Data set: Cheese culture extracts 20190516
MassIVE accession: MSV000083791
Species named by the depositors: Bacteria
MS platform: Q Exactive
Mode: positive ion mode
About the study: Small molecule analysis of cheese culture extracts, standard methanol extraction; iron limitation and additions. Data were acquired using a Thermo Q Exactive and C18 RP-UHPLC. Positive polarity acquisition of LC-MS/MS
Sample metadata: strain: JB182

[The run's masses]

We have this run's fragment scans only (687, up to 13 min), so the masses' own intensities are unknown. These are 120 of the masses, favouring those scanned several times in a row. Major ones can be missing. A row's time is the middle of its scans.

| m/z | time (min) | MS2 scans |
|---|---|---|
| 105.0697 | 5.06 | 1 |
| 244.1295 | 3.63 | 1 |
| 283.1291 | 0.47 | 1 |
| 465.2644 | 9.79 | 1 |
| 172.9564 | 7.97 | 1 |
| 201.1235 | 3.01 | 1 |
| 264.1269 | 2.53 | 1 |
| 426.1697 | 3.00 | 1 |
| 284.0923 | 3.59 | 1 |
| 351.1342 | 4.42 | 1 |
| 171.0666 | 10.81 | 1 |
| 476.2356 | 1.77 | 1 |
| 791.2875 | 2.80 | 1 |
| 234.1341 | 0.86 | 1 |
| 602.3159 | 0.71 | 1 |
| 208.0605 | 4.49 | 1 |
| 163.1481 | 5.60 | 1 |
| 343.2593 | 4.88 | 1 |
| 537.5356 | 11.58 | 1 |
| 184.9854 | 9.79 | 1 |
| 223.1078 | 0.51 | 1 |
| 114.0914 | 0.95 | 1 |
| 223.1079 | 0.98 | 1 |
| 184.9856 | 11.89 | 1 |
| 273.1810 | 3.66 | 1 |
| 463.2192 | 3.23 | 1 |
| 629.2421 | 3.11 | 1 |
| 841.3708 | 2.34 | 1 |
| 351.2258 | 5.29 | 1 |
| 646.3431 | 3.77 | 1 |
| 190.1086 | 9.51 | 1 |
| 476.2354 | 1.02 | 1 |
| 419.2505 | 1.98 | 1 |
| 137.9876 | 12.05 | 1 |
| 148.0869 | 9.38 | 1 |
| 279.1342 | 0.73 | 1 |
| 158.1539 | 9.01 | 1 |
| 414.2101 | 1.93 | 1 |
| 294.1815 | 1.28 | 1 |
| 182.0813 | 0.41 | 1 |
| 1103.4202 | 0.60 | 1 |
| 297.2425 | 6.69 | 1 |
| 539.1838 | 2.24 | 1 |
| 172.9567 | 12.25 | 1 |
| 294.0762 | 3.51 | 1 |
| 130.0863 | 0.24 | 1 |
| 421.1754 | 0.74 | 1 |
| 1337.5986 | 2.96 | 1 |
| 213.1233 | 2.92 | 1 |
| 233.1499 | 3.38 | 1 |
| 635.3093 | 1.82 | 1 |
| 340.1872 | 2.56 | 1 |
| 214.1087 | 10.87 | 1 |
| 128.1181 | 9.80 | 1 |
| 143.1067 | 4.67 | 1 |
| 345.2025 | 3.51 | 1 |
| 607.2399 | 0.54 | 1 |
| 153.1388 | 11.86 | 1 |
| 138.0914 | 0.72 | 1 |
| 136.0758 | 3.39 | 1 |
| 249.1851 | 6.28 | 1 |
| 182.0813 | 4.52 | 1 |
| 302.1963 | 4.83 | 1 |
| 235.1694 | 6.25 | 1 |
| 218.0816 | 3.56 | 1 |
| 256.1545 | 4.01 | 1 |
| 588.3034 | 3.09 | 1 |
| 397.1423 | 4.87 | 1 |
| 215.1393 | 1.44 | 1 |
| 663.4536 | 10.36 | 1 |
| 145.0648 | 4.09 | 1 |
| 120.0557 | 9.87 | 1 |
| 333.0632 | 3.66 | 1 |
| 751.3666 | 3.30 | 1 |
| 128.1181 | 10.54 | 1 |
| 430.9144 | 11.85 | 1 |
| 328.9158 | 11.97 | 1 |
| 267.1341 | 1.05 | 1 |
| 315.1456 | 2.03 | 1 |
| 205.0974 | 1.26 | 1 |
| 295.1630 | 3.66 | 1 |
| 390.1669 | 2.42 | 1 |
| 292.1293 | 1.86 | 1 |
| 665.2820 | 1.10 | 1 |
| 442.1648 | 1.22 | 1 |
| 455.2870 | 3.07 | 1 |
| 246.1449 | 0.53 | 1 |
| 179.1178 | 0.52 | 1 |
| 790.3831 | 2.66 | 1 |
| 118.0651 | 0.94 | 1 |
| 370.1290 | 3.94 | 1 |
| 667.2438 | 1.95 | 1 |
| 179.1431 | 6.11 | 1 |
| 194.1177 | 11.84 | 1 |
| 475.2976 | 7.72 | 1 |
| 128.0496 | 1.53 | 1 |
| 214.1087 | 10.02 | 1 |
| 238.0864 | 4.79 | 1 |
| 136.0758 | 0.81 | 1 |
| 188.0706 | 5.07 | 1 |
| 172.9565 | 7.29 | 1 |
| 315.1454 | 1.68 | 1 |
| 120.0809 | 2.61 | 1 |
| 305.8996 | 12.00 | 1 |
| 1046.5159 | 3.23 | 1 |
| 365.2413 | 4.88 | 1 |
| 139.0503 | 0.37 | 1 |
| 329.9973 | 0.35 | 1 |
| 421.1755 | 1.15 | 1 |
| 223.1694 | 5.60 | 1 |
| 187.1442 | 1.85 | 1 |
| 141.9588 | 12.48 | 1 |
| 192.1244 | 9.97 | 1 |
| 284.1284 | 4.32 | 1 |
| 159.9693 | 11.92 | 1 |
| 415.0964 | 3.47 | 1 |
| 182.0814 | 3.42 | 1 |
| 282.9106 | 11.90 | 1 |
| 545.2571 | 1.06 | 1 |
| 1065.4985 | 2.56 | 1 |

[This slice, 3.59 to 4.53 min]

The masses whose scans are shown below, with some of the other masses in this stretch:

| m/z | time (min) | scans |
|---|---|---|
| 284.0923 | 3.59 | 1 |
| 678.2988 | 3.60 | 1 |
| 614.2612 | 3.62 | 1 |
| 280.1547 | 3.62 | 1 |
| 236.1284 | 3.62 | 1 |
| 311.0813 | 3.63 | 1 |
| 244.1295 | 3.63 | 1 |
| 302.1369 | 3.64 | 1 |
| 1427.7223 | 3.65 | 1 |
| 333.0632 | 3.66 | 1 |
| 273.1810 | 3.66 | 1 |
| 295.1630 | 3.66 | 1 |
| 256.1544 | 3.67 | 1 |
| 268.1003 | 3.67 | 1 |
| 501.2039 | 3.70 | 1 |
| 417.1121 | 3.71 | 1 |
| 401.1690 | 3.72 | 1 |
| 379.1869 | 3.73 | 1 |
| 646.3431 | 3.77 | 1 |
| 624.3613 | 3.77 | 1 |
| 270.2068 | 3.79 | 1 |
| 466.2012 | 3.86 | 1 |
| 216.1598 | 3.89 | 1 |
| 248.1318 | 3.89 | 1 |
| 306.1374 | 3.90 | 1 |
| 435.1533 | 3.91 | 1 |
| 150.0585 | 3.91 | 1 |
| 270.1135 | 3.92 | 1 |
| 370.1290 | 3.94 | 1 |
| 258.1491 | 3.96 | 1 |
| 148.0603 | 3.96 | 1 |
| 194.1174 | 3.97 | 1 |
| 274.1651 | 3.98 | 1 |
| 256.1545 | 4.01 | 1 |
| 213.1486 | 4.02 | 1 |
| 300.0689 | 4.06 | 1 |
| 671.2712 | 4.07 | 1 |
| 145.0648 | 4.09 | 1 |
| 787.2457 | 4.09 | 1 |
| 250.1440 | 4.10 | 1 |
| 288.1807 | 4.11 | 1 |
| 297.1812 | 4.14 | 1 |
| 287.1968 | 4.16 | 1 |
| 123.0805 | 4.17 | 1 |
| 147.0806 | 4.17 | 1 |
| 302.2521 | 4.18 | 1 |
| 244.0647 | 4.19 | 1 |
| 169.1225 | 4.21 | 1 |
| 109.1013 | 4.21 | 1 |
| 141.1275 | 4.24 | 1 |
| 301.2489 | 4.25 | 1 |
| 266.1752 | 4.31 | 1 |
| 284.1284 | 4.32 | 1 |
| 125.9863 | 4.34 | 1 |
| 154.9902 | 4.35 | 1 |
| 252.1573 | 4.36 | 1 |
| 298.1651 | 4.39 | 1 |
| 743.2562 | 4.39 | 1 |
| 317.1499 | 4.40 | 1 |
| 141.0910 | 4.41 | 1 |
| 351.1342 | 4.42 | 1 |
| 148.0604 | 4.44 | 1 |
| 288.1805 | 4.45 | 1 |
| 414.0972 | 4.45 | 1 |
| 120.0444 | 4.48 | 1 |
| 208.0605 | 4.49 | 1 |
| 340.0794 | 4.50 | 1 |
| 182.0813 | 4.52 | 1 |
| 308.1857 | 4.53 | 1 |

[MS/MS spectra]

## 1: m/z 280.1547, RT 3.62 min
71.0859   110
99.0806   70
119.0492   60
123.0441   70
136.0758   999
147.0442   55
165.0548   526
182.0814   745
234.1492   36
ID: Level 2: C15H21NO4 | [M+H]+ | CCCCCC(=O)NC(Cc1ccc(O)cc1)C(=O)O.
Peak assignments: m/z 234.1492 C14H20NO2+ (CH2O2 lost); m/z 182.0814 C9H12NO3+ (C6H10O lost); m/z 165.0548 C9H9O3+ from *C(Cc1ccc(O)cc1)C(=O)O; m/z 147.0442 C9H7O2+; m/z 136.0758 C8H10NO+ tyrosine immonium; m/z 123.0441 C7H7O2+; m/z 119.0492 C8H7O+; m/z 99.0806 C6H11O+; m/z 71.0859 C5H11+ from *CCCCC

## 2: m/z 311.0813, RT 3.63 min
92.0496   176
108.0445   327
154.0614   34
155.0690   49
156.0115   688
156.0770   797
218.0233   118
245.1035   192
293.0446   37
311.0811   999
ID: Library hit: Sulfadimethoxine; C12H14N4O4S; [M+H]+; COc1cc(NS(=O)(=O)c2ccc(N)cc2)nc(OC)n1. The isomer Sulfadoxine (COc1ncnc(NS(=O)(=O)c2ccc(N)cc2)c1OC) fits about as well.
Peak assignments: m/z 311.0811 precursor; m/z 245.1035 C12H13N4O2+ (H2O2S lost); m/z 218.0233 C6H8N3O4S+ (C6H7N lost); m/z 156.0770 C6H10N3O2+; m/z 156.0115 C6H6NO2S+; m/z 154.0614 C6H8N3O2+; m/z 108.0445 C6H6NO+; m/z 92.0496 C6H6N+

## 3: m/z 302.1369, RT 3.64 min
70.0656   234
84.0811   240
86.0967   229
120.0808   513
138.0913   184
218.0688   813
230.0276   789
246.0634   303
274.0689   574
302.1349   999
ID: Elutes with scan 1, and the two masses fit one molecule, C15H21NO4, as [M+H]+ there and [M+Na]+ here. The ion is then C15H21NNaO4+.

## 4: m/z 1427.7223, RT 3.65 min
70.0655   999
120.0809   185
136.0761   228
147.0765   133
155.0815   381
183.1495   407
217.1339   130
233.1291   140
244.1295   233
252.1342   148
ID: Fragments with one fitting formula: 155.0815 C7H11N2O2+, 147.0765 C5H11N2O3+, 136.0761 C8H10NO+, 120.0809 C8H10N+, 70.0655 C4H8N+. Commonly read as 136.0761 (tyrosine immonium), 120.0809 (phenylalanine immonium), 70.0655 (proline immonium), though other structures fit.

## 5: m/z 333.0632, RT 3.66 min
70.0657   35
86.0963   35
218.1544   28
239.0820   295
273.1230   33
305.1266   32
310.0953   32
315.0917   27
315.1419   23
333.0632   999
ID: Elutes with scan 2, and the two masses fit one molecule, C12H14N4O4S, as [M+H]+ there and [M+Na]+ here. So this ion is probably C12H14N4NaO4S+.

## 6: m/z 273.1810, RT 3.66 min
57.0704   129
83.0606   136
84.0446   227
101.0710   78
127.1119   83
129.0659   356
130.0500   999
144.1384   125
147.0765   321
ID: [M+H]+ of C13H24N2O4; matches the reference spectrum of CCCCCCCC(=O)NC(CCC(N)=O)C(=O)O.
Peak assignments: m/z 147.0765 C5H11N2O3+ from *NC(CCC(N)=O)C(=O)O; m/z 144.1384 C8H18NO+ from *NC(=O)CCCCCCC; m/z 130.0500 C5H8NO3+ from *C(CCC(N)=O)C(=O)O; m/z 129.0659 C5H9N2O2+; m/z 127.1119 C8H15O+ from *C(=O)CCCCCCC; m/z 101.0710 C4H9N2O+; m/z 84.0446 C4H6NO+; m/z 83.0606 C4H7N2+; m/z 57.0704 C4H9+ from *CCCC

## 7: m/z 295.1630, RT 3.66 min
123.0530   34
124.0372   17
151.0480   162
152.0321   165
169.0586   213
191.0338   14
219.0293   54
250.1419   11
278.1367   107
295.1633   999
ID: Elutes with scan 6, and together they fit one molecule, C13H24N2O4, as [M+H]+ there and [M+Na]+ here. The ion is then C13H24N2NaO4+.
Peak assignments: m/z 295.1633 precursor; m/z 278.1367 C13H21NNaO4+ (NH3 lost); m/z 250.1419 C12H21NNaO3+ (CH3NO lost); m/z 169.0586 C5H10N2NaO3+; m/z 152.0321 C5H7NNaO3+; m/z 151.0480 C5H8N2NaO2+; m/z 124.0372 C4H7NNaO2+; m/z 123.0530 C4H8N2NaO+
Ranked candidates for C13H24N2O4 [M+Na]+: 21% N-octanoylglutamine, CCCCCCCC(=O)NC(CCC(N)=O)C(=O)O; 79% other

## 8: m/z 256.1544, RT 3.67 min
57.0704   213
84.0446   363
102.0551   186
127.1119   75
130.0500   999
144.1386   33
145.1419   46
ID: Ion formula C13H22NO4+; adduct and structure open. (p = 1.00).
Peak assignments: m/z 130.0500 C5H8NO3+; m/z 127.1119 C8H15O+; m/z 102.0551 C4H8NO2+; m/z 84.0446 C4H6NO+; m/z 57.0704 C4H9+

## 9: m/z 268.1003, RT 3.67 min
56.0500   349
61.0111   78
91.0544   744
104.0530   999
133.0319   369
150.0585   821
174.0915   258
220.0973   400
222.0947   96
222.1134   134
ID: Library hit: CSCCC(NC(=O)Cc1ccccc1)C(=O)O; C13H17NO3S; [M+H]+.
Peak assignments: m/z 222.0947 C12H16NOS+ (CH2O2 lost); m/z 220.0973 C12H14NO3+ (CH4S lost); m/z 174.0915 C11H12NO+ (C2H6O2S lost); m/z 150.0585 C5H12NO2S+ from *NC(CCSC)C(=O)O; m/z 133.0319 C5H9O2S+ from *C(CCSC)C(=O)O; m/z 104.0530 C4H10NS+; m/z 91.0544 C7H7+ benzyl/tropylium; m/z 61.0111 C2H5S+; m/z 56.0500 C3H6N+

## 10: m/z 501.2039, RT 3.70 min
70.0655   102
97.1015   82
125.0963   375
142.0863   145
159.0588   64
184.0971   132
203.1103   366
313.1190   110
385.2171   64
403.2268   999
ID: Precursor loses H3PO4 to 403.2268. Fragments with one fitting formula: 142.0863 C7H12NO2+, 125.0963 C8H13O+, 97.1015 C7H13+, 70.0655 C4H8N+.

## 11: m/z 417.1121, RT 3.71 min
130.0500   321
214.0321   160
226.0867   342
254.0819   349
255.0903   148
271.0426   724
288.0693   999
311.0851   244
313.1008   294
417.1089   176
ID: Best ion formula, uncertain: C20H21N2O6S+. (p = 0.53).
Peak assignments: m/z 417.1089 precursor; m/z 313.1008 C17H17N2O2S+; m/z 311.0851 C17H15N2O2S+; m/z 288.0693 C15H14NO3S+; m/z 271.0426 C15H11O3S+; m/z 254.0819 C15H12NO3+; m/z 226.0867 C14H12NO2+; m/z 214.0321 C12H8NOS+; m/z 130.0500 C5H8NO3+

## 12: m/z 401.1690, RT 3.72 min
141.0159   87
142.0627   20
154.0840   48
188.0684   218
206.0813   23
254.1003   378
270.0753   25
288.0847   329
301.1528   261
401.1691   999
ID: Likely formula C19H26N2O6 ([M+Na]+, ion C19H26N2NaO6+). (p = 0.99). Likely class: Carboxylic acids and derivatives.
Peak assignments: m/z 401.1691 precursor; m/z 301.1528 C15H22N2NaO3+; m/z 288.0847 C13H15NNaO5+; m/z 254.1003 C10H17NNaO5+; m/z 206.0813 C11H12NO3+; m/z 188.0684 C9H11NNaO2+; m/z 154.0840 C6H13NNaO2+; m/z 142.0627 C8H9NNa+; m/z 141.0159 C4H6NaO4+
Ranked candidates for C19H26N2O6 [M+Na]+: 14% CC(C)CC(NC(=O)CCC(=O)O)C(=O)NC(Cc1ccccc1)C(=O)O (in silico); 3% CCC(C)C(NC(=O)CCC(=O)O)C(=O)NC(Cc1ccccc1)C(=O)O (in silico); 83% other

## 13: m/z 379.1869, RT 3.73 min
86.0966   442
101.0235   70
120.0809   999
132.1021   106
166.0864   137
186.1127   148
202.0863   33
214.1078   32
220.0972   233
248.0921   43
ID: Elutes with scan 12, and together they fit one molecule, C19H26N2O6, as [M+Na]+ there and [M+H]+ here. So this ion is probably C19H27N2O6+.
Peak assignments: m/z 248.0921 C13H14NO4+; m/z 220.0972 C12H14NO3+; m/z 186.1127 C9H16NO3+; m/z 166.0864 C9H12NO2+; m/z 132.1021 C6H14NO2+; m/z 120.0809 C8H10N+; m/z 101.0235 C4H5O3+; m/z 86.0966 C5H12N+

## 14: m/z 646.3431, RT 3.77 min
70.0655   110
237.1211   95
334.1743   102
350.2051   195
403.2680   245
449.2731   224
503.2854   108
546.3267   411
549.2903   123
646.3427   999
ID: Fragments with one fitting formula: 70.0655 C4H8N+. Commonly read as 70.0655 (proline immonium), though other structures fit.

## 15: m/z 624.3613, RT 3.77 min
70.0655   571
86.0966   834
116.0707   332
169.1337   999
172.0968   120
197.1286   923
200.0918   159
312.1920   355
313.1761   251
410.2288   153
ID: Formula candidates: C30H50N5O9+ 0.32. Fragments with one fitting formula: 172.0968 C8H14NO3+, 169.1337 C9H17N2O+, 116.0707 C5H10NO2+, 86.0966 C5H12N+, 70.0655 C4H8N+. Commonly read as 86.0966 (leucine or isoleucine immonium), 70.0655 (proline immonium), though other structures fit.

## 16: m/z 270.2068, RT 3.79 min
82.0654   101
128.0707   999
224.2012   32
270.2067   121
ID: Likely formula C15H27NO3 ([M+H]+, ion C15H28NO3+). (p = 0.74).
Peak assignments: m/z 270.2067 precursor; m/z 128.0707 C6H10NO2+; m/z 82.0654 C5H8N+

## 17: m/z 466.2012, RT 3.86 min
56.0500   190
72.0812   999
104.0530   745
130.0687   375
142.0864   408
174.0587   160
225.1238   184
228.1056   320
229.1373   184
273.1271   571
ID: Formula candidates: C22H32N3O6S+ 0.65. The first would be C22H31N3O6S as [M+H]+. If C22H32N3O6S+: fragment formulas: 229.1373 C11H21N2OS+, 228.1056 C11H18NO2S+, 225.1238 C11H17N2O3+, 174.0587 C7H12NO2S+, 142.0864 C7H12NO2+, 130.0687 C6H12NS+, 104.0530 C4H10NS+, 72.0812 C4H10N+, 56.0500 C3H6N+.

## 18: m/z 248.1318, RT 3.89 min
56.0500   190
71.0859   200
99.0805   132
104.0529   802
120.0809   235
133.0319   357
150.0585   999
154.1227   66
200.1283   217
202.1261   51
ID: Putatively Met-C6:0 (C11H21NO3S, [M+H]+): CCCCCC(=O)NC(CCSC)C(=O)O.
Peak assignments: m/z 202.1261 C10H20NOS+ (CH2O2 lost); m/z 200.1283 C10H18NO3+ (CH4S lost); m/z 154.1227 C9H16NO+ (C2H6O2S lost); m/z 150.0585 C5H12NO2S+ from *NC(CCSC)C(=O)O; m/z 133.0319 C5H9O2S+ from *C(CCSC)C(=O)O; m/z 104.0529 C4H10NS+; m/z 99.0805 C6H11O+ from *C(=O)CCCCC; m/z 71.0859 C5H11+ from *CCCCC; m/z 56.0500 C3H6N+

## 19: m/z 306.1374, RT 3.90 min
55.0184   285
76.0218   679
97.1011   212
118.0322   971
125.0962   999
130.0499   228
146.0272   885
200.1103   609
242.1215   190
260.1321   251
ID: Likely formula C13H23NO5S ([M+H]+, ion C13H24NO5S+). (p = 0.95).
Peak assignments: m/z 260.1321 C12H22NO3S+ (CH2O2 lost); m/z 242.1215 C12H20NO2S+ (CH2O2 + H2O lost); m/z 200.1103 C10H18NOS+; m/z 146.0272 C5H8NO2S+; m/z 130.0499 C5H8NO3+; m/z 125.0962 C8H13O+; m/z 118.0322 C4H8NOS+; m/z 97.1011 C7H13+; m/z 76.0218 C2H6NS+; m/z 55.0184 C3H3O+

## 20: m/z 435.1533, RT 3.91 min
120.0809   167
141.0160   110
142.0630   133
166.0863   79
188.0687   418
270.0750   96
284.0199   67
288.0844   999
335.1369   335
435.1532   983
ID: Likely formula C22H24N2O6 ([M+Na]+, ion C22H24N2NaO6+). This ion alone may not settle the call. (p = 0.80).
Peak assignments: m/z 435.1532 precursor; m/z 335.1369 C18H20N2NaO3+; m/z 288.0844 C13H15NNaO5+; m/z 270.0750 C13H13NNaO4+; m/z 188.0687 C9H11NNaO2+; m/z 166.0863 C9H12NO2+; m/z 142.0630 C8H9NNa+; m/z 141.0160 C4H6NaO4+; m/z 120.0809 C8H10N+

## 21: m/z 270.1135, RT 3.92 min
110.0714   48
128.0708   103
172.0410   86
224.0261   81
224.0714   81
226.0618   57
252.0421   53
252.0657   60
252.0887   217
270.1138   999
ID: Appears at about the same time as scan 18, and the two masses fit one molecule, C11H21NO3S, as [M+H]+ there and [M+Na]+ here. Going by this scan only: Best ion formula, uncertain: C16H16NO3+. A better scan would help confirm this.

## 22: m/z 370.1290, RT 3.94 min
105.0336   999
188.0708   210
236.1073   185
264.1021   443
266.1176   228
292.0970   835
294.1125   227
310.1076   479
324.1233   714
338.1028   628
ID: Likely formula C20H19NO6 ([M+H]+, ion C20H20NO6+). (p = 0.85).
Peak assignments: m/z 338.1028 C19H16NO5+ (CH4O lost); m/z 324.1233 C19H18NO4+ (CH2O2 lost); m/z 310.1076 C18H16NO4+ (C2H4O2 lost); m/z 294.1125 C18H16NO3+ (C2H4O3 lost); m/z 292.0970 C18H14NO3+ (C2H6O3 lost); m/z 266.1176 C17H16NO2+; m/z 264.1021 C17H14NO2+; m/z 236.1073 C16H14NO+; m/z 188.0708 C11H10NO2+; m/z 105.0336 C7H5O+

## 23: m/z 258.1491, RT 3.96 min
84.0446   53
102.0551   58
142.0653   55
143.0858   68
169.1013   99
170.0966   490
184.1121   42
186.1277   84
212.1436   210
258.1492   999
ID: Ion formula C16H20NO2+; adduct and structure open. (p = 0.98).
Peak assignments: m/z 258.1492 precursor; m/z 212.1436 C15H18N+ (CH2O2 lost); m/z 186.1277 C13H16N+ (C3H4O2 lost); m/z 184.1121 C13H14N+ (C3H6O2 lost); m/z 170.0966 C12H12N+ (C4H8O2 lost); m/z 169.1013 C13H13+ (C3H7NO2 lost); m/z 143.0858 C11H11+; m/z 142.0653 C10H8N+; m/z 102.0551 C4H8NO2+; m/z 84.0446 C4H6NO+

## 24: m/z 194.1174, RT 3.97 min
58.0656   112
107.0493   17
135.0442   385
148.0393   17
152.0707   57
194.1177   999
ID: Likely formula C11H16NO2 ([M]+, ion C11H16NO2+). (p = 0.86).
Peak assignments: m/z 194.1177 precursor; m/z 152.0707 C8H10NO2+ (C3H6 lost); m/z 135.0442 C8H7O2+ (C3H9N lost); m/z 107.0493 C7H7O+ (C4H9NO lost); m/z 58.0656 C3H8N+
Ranked candidates for C11H16NO2 [M]+: 54% (4-carboxyphenyl)methyl-trimethylazanium, C[N+](C)(C)Cc1ccc(C(=O)O)cc1; 6% (3-carboxyphenyl)methyl-trimethylazanium, C[N+](C)(C)Cc1cccc(C(=O)O)c1; 40% other

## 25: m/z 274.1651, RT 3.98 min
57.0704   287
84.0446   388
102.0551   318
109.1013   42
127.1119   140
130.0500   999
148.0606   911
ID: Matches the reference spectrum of Glu-C8:0. Formula C13H23NO5, ion [M+H]+, structure CCCCCCCC(=O)NC(CCC(=O)O)C(=O)O.
Peak assignments: m/z 148.0606 C5H10NO4+ from *NC(CCC(=O)O)C(=O)O; m/z 130.0500 C5H8NO3+; m/z 127.1119 C8H15O+ from *C(=O)CCCCCCC; m/z 109.1013 C8H13+; m/z 102.0551 C4H8NO2+; m/z 84.0446 C4H6NO+; m/z 57.0704 C4H9+ from *CCCC

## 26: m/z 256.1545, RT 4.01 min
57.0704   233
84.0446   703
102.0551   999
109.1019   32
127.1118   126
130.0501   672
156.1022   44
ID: Appears at about the same time as scan 25, and the two masses fit one molecule, C13H23NO5, as [M+H]+ there and [M+H-H2O]+ here. The ion is then C13H22NO4+.
Peak assignments: m/z 156.1022 C8H14NO2+; m/z 130.0501 C5H8NO3+; m/z 127.1118 C8H15O+; m/z 102.0551 C4H8NO2+; m/z 84.0446 C4H6NO+; m/z 57.0704 C4H9+

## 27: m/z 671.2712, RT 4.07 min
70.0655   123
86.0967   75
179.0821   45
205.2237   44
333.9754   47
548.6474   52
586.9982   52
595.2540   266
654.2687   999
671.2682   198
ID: Best ion formula, uncertain: C36H39N4O9+. (p = 0.54).
Peak assignments: m/z 671.2682 precursor; m/z 654.2687 C36H38N4O8+•; m/z 179.0821 C9H11N2O2+; m/z 86.0967 C5H12N+; m/z 70.0655 C4H8N+

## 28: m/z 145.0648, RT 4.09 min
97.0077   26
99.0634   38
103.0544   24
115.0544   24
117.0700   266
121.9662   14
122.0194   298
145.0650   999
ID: Ion formula C10H9O+; adduct and structure open.

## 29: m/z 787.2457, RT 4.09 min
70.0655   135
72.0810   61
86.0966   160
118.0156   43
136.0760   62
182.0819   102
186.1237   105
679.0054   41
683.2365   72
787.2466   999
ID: Fragments with one fitting formula: 136.0760 C8H10NO+, 86.0966 C5H12N+, 72.0810 C4H10N+, 70.0655 C4H8N+. Commonly read as 136.0760 (tyrosine immonium), 86.0966 (leucine or isoleucine immonium), 70.0655 (proline immonium), though other structures fit.

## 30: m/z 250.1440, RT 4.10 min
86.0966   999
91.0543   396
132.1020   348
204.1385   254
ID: Ion formula C14H20NO3+; adduct and structure open. (p = 1.00).
Peak assignments: m/z 204.1385 C13H18NO+ (CH2O2 lost); m/z 132.1020 C6H14NO2+; m/z 91.0543 C7H7+; m/z 86.0966 C5H12N+

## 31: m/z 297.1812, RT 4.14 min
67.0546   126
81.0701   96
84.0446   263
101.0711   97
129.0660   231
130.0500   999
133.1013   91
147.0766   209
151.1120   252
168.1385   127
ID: Likely formula C15H24N2O4 ([M+H]+, ion C15H25N2O4+). (p = 0.74).
Peak assignments: m/z 168.1385 C10H18NO+; m/z 151.1120 C10H15O+; m/z 147.0766 C5H11N2O3+; m/z 133.1013 C10H13+; m/z 130.0500 C5H8NO3+; m/z 129.0660 C5H9N2O2+; m/z 101.0711 C4H9N2O+; m/z 84.0446 C4H6NO+; m/z 81.0701 C6H9+; m/z 67.0546 C5H7+

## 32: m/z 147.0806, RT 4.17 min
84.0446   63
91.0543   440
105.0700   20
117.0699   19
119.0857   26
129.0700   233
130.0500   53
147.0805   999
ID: Ion formula C10H11O+; adduct and structure open. (p = 1.00).
Peak assignments: m/z 147.0805 precursor; m/z 129.0700 C10H9+ (H2O lost); m/z 119.0857 C9H11+ (CO lost); m/z 117.0699 C9H9+ (CH2O lost); m/z 105.0700 C8H9+ (C2H2O lost); m/z 91.0543 C7H7+ (C3H4O lost)
Ranked candidates: 27% 4-phenylbutyric acid, O=C(O)CCCc1ccccc1 as [M+H-H2O]+; 13% 1-Tetralone, O=C1CCCc2ccccc21 as [M+H]+; 60% other

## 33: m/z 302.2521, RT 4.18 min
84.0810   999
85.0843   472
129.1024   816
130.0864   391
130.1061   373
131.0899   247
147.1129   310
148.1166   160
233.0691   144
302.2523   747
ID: Likely formula C16H32N2O3 ([M+H]+, ion C16H33N2O3+). The selected precursor is its M+1 isotope peak. (p = 0.90)

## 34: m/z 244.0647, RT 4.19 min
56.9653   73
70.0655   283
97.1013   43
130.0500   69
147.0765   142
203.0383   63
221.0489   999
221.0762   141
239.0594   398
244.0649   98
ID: Fragments with one fitting formula: 130.0500 C5H8NO3+, 70.0655 C4H8N+. Commonly read as 70.0655 (proline immonium), though other structures fit.

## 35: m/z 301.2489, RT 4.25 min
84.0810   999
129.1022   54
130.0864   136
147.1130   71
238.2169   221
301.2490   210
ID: Tentatively Lys-C10:0, CCCCCCCCCC(=O)NC(CCCCN)C(=O)O (C16H32N2O3, [M+H]+). (p = 0.51). Likely class: Carboxylic acids and derivatives.
Peak assignments: m/z 301.2490 precursor; m/z 238.2169 C15H28NO+ (CH5NO2 lost); m/z 147.1130 C6H15N2O2+; m/z 130.0864 C6H12NO2+; m/z 129.1022 C6H13N2O+; m/z 84.0810 C5H10N+
Ranked candidates for C16H32N2O3 [M+H]+: 51% Lys-C10:0, CCCCCCCCCC(=O)NC(CCCCN)C(=O)O; 4% C10:0 N-Acyl Lysine, CCCCCCCCCC(=O)NCCCCC(N)C(=O)O; 45% other

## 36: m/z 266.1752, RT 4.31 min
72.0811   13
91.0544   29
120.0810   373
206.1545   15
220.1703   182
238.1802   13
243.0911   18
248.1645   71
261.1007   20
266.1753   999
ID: Ion formula C15H24NO3+; adduct and structure open. (p = 0.98).
Peak assignments: m/z 266.1753 precursor; m/z 248.1645 C15H22NO2+ (H2O lost); m/z 220.1703 C14H22NO+ (CH2O2 lost); m/z 120.0810 C8H10N+; m/z 91.0544 C7H7+

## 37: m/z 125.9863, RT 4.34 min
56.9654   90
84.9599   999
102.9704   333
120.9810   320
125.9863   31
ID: Probably not a sample metabolite as such: calcium adduct ion, CaC3H4NO2+. (p = 0.65)

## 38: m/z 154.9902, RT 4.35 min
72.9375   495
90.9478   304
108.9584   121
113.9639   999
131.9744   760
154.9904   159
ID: Likely inorganic or metal-containing ion. (p = 0.80)

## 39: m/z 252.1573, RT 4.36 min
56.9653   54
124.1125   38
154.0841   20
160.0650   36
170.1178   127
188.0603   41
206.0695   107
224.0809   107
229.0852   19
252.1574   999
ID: Ion formula C12H23NNaO3+; adduct and structure open. This ion alone may not settle the call.

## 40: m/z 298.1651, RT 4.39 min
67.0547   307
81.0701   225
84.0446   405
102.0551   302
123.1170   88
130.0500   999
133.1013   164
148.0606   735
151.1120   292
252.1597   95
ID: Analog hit: 3-hydroxylauroyl glutamic acid | CCCCCCCCCC(O)CC(=O)NC(CCC(=O)O)C(=O)O | [M+H-H2O]+ | delta -30.0470 | -C2H6. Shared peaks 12, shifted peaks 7. Ion formula C15H24NO5+. The scaffold is a hypothesis.
Peak assignments: m/z 252.1597 C14H22NO3+ (CH2O2 lost); m/z 151.1120 C10H15O+; m/z 148.0606 C5H10NO4+; m/z 133.1013 C10H13+; m/z 130.0500 C5H8NO3+; m/z 123.1170 C9H15+; m/z 102.0551 C4H8NO2+; m/z 84.0446 C4H6NO+; m/z 81.0701 C6H9+; m/z 67.0547 C5H7+

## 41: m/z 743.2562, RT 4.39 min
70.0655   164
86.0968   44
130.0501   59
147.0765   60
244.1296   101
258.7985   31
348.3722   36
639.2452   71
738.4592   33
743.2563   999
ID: Formula candidates: C38H39N4O12+ 0.09. Fragments with one fitting formula: 147.0765 C5H11N2O3+, 130.0501 C5H8NO3+, 86.0968 C5H12N+, 70.0655 C4H8N+. Commonly read as 86.0968 (leucine or isoleucine immonium), 70.0655 (proline immonium), though other structures fit.

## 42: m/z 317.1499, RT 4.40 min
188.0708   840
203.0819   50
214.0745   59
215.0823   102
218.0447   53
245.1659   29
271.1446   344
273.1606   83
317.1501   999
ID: Likely formula C17H20N2O4 ([M+H]+, ion C17H21N2O4+). (p = 0.84).
Peak assignments: m/z 317.1501 precursor; m/z 273.1606 C16H21N2O2+ (CO2 lost); m/z 271.1446 C16H19N2O2+ (CH2O2 lost); m/z 218.0447 C11H8NO4+ (C6H13N lost); m/z 215.0823 C12H11N2O2+; m/z 203.0819 C11H11N2O2+; m/z 188.0708 C11H10NO2+

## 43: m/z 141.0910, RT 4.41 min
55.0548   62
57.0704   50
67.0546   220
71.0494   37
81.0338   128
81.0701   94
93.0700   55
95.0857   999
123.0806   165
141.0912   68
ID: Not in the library, but it fragments like FA 9:2 offset by -14.0157 = -CH2. 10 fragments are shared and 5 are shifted. Ion C8H13O2+, neutral C8H12O2. Likely change: one CH2 fewer (demethylated form or lower homolog). The formula is firmer than the structure.
Peak assignments: m/z 141.0912 precursor; m/z 123.0806 C8H11O+ (H2O lost); m/z 95.0857 C7H11+ (CH2O2 lost); m/z 93.0700 C7H9+ (CH4O2 lost); m/z 81.0701 C6H9+ (C2H4O2 lost); m/z 81.0338 C5H5O+ (C3H8O lost); m/z 71.0494 C4H7O+ (C4H6O lost); m/z 67.0546 C5H7+ (C3H6O2 lost); m/z 57.0704 C4H9+ (C4H4O2 lost); m/z 55.0548 C4H7+ (C4H6O2 lost)

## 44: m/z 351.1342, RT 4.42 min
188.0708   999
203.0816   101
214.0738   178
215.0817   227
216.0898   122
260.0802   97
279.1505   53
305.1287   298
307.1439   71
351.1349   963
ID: Likely formula C20H18N2O4 ([M+H]+, ion C20H19N2O4+). (p = 0.92).
Peak assignments: m/z 351.1349 precursor; m/z 307.1439 C19H19N2O2+ (CO2 lost); m/z 305.1287 C19H17N2O2+ (CH2O2 lost); m/z 279.1505 C18H19N2O+ (C2O3 lost); m/z 216.0898 C12H12N2O2+•; m/z 215.0817 C12H11N2O2+; m/z 214.0738 C12H10N2O2+•; m/z 203.0816 C11H11N2O2+; m/z 188.0708 C11H10NO2+

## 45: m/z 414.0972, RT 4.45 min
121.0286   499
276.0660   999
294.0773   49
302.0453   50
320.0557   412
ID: Ion formula C24H16NO6+; adduct and structure open. A better scan would help confirm this. (p = 0.91).
Peak assignments: m/z 320.0557 C18H10NO5+ (C6H6O lost); m/z 294.0773 C17H12NO4+; m/z 276.0660 C17H10NO3+; m/z 121.0286 C7H5O2+

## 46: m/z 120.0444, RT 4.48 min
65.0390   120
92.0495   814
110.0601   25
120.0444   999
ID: [M+H-H2O]+ of C7H7NO2; probably 2-Aminobenzoic acid, Nc1ccccc1C(=O)O or a near isomer. (p = 0.74).
Peak assignments: m/z 120.0444 precursor; m/z 92.0495 C6H6N+ (CO lost); m/z 65.0390 C5H5+ (C2HNO lost)
Ranked candidates for C7H7NO2 [M+H-H2O]+: 23% 2-Aminobenzoic acid, Nc1ccccc1C(=O)O; 77% other

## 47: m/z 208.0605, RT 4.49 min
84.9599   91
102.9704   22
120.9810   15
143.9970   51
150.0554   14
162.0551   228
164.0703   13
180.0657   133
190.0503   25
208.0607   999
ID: Likely formula C10H9NO4 ([M+H]+, ion C10H10NO4+). (p = 0.91).
Peak assignments: m/z 208.0607 precursor; m/z 190.0503 C10H8NO3+ (H2O lost); m/z 180.0657 C9H10NO3+ (CO lost); m/z 164.0703 C9H10NO2+ (CO2 lost); m/z 162.0551 C9H8NO2+ (CH2O2 lost); m/z 150.0554 C8H8NO2+ (C2H2O2 lost)
Ranked candidates for C10H9NO4 [M+H]+: 9% 2-(6-hydroxy-2-oxo-1,3-dihydroindol-3-yl)acetic acid, O=C(O)CC1C(=O)Nc2cc(O)ccc21; 6% 2-(7-hydroxy-2-oxo-1,3-dihydroindol-3-yl)acetic acid, O=C(O)CC1C(=O)Nc2c(O)cccc21; 4% 2-(5-hydroxy-2-oxo-1,3-dihydroindol-3-yl)acetic acid, O=C(O)CC1C(=O)Nc2ccc(O)cc21 (in silico); 3% 2-(5,6-dihydroxy-1H-indol-3-yl)acetic acid, O=C(O)Cc1c[nH]c2cc(O)c(O)cc12; 78% other

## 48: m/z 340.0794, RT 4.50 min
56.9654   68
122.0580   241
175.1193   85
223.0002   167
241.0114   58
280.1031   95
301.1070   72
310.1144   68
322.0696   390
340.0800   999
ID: Formula candidates: C11H19NO9P+ 0.47; C16H15NNaO6+ 0.12. Precursor loses H2O to 322.0696.

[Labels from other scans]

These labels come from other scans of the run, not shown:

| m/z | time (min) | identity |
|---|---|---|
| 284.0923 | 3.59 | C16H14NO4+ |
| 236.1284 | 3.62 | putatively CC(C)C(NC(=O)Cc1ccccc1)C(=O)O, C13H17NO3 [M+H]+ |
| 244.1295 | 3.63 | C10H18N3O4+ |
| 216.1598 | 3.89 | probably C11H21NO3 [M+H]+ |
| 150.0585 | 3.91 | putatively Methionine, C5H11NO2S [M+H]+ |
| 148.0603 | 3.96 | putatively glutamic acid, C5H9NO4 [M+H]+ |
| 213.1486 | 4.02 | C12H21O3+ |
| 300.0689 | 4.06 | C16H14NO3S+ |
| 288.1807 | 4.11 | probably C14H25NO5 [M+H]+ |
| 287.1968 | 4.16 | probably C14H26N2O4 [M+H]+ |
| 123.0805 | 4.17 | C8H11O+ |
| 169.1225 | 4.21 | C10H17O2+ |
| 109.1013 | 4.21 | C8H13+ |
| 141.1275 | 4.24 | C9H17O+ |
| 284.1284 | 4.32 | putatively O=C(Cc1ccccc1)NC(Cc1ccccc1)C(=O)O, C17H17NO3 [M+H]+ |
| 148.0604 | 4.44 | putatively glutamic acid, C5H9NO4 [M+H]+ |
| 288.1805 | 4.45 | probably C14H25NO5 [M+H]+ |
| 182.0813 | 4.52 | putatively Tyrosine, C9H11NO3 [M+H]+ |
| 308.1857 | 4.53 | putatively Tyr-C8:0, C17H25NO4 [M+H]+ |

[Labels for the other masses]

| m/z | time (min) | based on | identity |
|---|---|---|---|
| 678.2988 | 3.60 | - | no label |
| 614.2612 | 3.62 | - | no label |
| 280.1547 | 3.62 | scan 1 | putatively CCCCCC(=O)NC(Cc1ccc(O)cc1)C(=O)O, C15H21NO4 [M+H]+ |
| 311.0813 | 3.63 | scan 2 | putatively Sulfadimethoxine or an isomer, C12H14N4O4S [M+H]+, often an added standard |
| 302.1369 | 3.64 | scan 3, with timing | probably [M+Na]+ of the molecule that gives 280.1547 (putatively CCCCCC(=O)NC(Cc1ccc(O)cc1)C(=O)O) |
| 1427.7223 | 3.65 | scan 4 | no label |
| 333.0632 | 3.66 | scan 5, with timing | probably [M+Na]+ of the molecule that gives 311.0813 (putatively Sulfadimethoxine or an isomer), often an added standard |
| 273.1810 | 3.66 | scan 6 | putatively CCCCCCCC(=O)NC(CCC(N)=O)C(=O)O, C13H24N2O4 [M+H]+ |
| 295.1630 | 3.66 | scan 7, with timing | probably [M+Na]+ of the molecule that gives 273.1810 (putatively CCCCCCCC(=O)NC(CCC(N)=O)C(=O)O) |
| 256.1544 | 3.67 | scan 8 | C13H22NO4+ |
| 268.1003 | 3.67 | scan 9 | putatively CSCCC(NC(=O)Cc1ccccc1)C(=O)O, C13H17NO3S [M+H]+ |
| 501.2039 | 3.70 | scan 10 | no label |
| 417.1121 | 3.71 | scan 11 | tentatively C20H21N2O6S+ |
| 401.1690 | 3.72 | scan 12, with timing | probably [M+Na]+ of the molecule that gives 379.1869 (C19H26N2O6) |
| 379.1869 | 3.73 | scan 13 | probably C19H26N2O6 [M+H]+ |
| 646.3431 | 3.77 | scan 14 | no label |
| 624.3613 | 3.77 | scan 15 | no label |
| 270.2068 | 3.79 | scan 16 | probably C15H27NO3 [M+H]+ |
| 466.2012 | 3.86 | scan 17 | no label |
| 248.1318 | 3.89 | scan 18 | putatively Met-C6:0, C11H21NO3S [M+H]+ |
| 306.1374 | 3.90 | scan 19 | probably C13H23NO5S [M+H]+ |
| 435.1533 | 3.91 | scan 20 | probably C22H24N2O6 [M+Na]+ |
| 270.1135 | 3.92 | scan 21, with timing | tentatively C16H16NO3+, though it may just be [M+Na]+ of the molecule that gives 248.1318 (putatively Met-C6:0) |
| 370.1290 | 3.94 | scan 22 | probably C20H19NO6 [M+H]+ |
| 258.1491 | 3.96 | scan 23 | C16H20NO2+ |
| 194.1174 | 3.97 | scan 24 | probably C11H16NO2 [M]+ |
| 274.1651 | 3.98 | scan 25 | putatively Glu-C8:0, C13H23NO5 [M+H]+ |
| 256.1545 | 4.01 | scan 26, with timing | probably [M+H-H2O]+ of the molecule that gives 274.1651 (putatively Glu-C8:0) |
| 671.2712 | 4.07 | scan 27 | tentatively C36H39N4O9+ |
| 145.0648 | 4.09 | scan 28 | probably C10H9O+ |
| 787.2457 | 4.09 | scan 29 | no label |
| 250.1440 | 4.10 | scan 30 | C14H20NO3+ |
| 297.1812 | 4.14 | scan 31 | probably C15H24N2O4 [M+H]+ |
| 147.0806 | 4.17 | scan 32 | C10H11O+ |
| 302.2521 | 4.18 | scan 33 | perhaps an isotope peak of C16H33N2O3+ |
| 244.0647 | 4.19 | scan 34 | no label |
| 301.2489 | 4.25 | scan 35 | tentatively Lys-C10:0, C16H32N2O3 [M+H]+ |
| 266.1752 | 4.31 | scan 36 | C15H24NO3+ |
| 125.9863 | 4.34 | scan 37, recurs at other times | probably a calcium adduct ion (perhaps background, or a peak's tail) |
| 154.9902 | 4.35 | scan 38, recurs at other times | probably an inorganic or metal-containing ion (perhaps background, or a peak's tail) |
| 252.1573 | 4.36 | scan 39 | probably C12H23NNaO3+ |
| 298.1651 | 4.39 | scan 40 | C15H24NO5+ |
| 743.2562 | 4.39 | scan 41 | no label |
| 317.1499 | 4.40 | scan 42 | probably C17H20N2O4 [M+H]+ |
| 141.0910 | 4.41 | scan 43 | C8H13O2+ |
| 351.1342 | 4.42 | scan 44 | probably C20H18N2O4 [M+H]+ |
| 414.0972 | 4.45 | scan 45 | probably C24H16NO6+ |
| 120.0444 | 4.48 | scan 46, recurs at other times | likely 2-Aminobenzoic acid or an isomer, C7H7NO2 [M+H-H2O]+ (perhaps background, or a peak's tail) |
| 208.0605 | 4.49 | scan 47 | probably C10H9NO4 [M+H]+ |
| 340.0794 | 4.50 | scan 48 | no label |

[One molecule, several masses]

- At 3.62 min, 2 masses probably come from one molecule, putatively CCCCCC(=O)NC(Cc1ccc(O)cc1)C(=O)O (C15H21NO4): 280.1547 [M+H]+ and 302.1369 [M+Na]+.
- At 3.63 min, 2 masses probably come from one molecule, putatively Sulfadimethoxine or an isomer (C12H14N4O4S), often an added standard: 311.0813 [M+H]+ and 333.0632 [M+Na]+.
- At 3.66 min, 2 masses probably come from one molecule, putatively CCCCCCCC(=O)NC(CCC(N)=O)C(=O)O (C13H24N2O4): 273.1810 [M+H]+ and 295.1630 [M+Na]+.
- At 3.73 min, 2 masses probably come from one molecule, C19H26N2O6: 379.1869 [M+H]+ and 401.1690 [M+Na]+.
- At 3.98 min, 2 masses probably come from one molecule, putatively Glu-C8:0 (C13H23NO5): 274.1651 [M+H]+ and 256.1545 [M+H-H2O]+.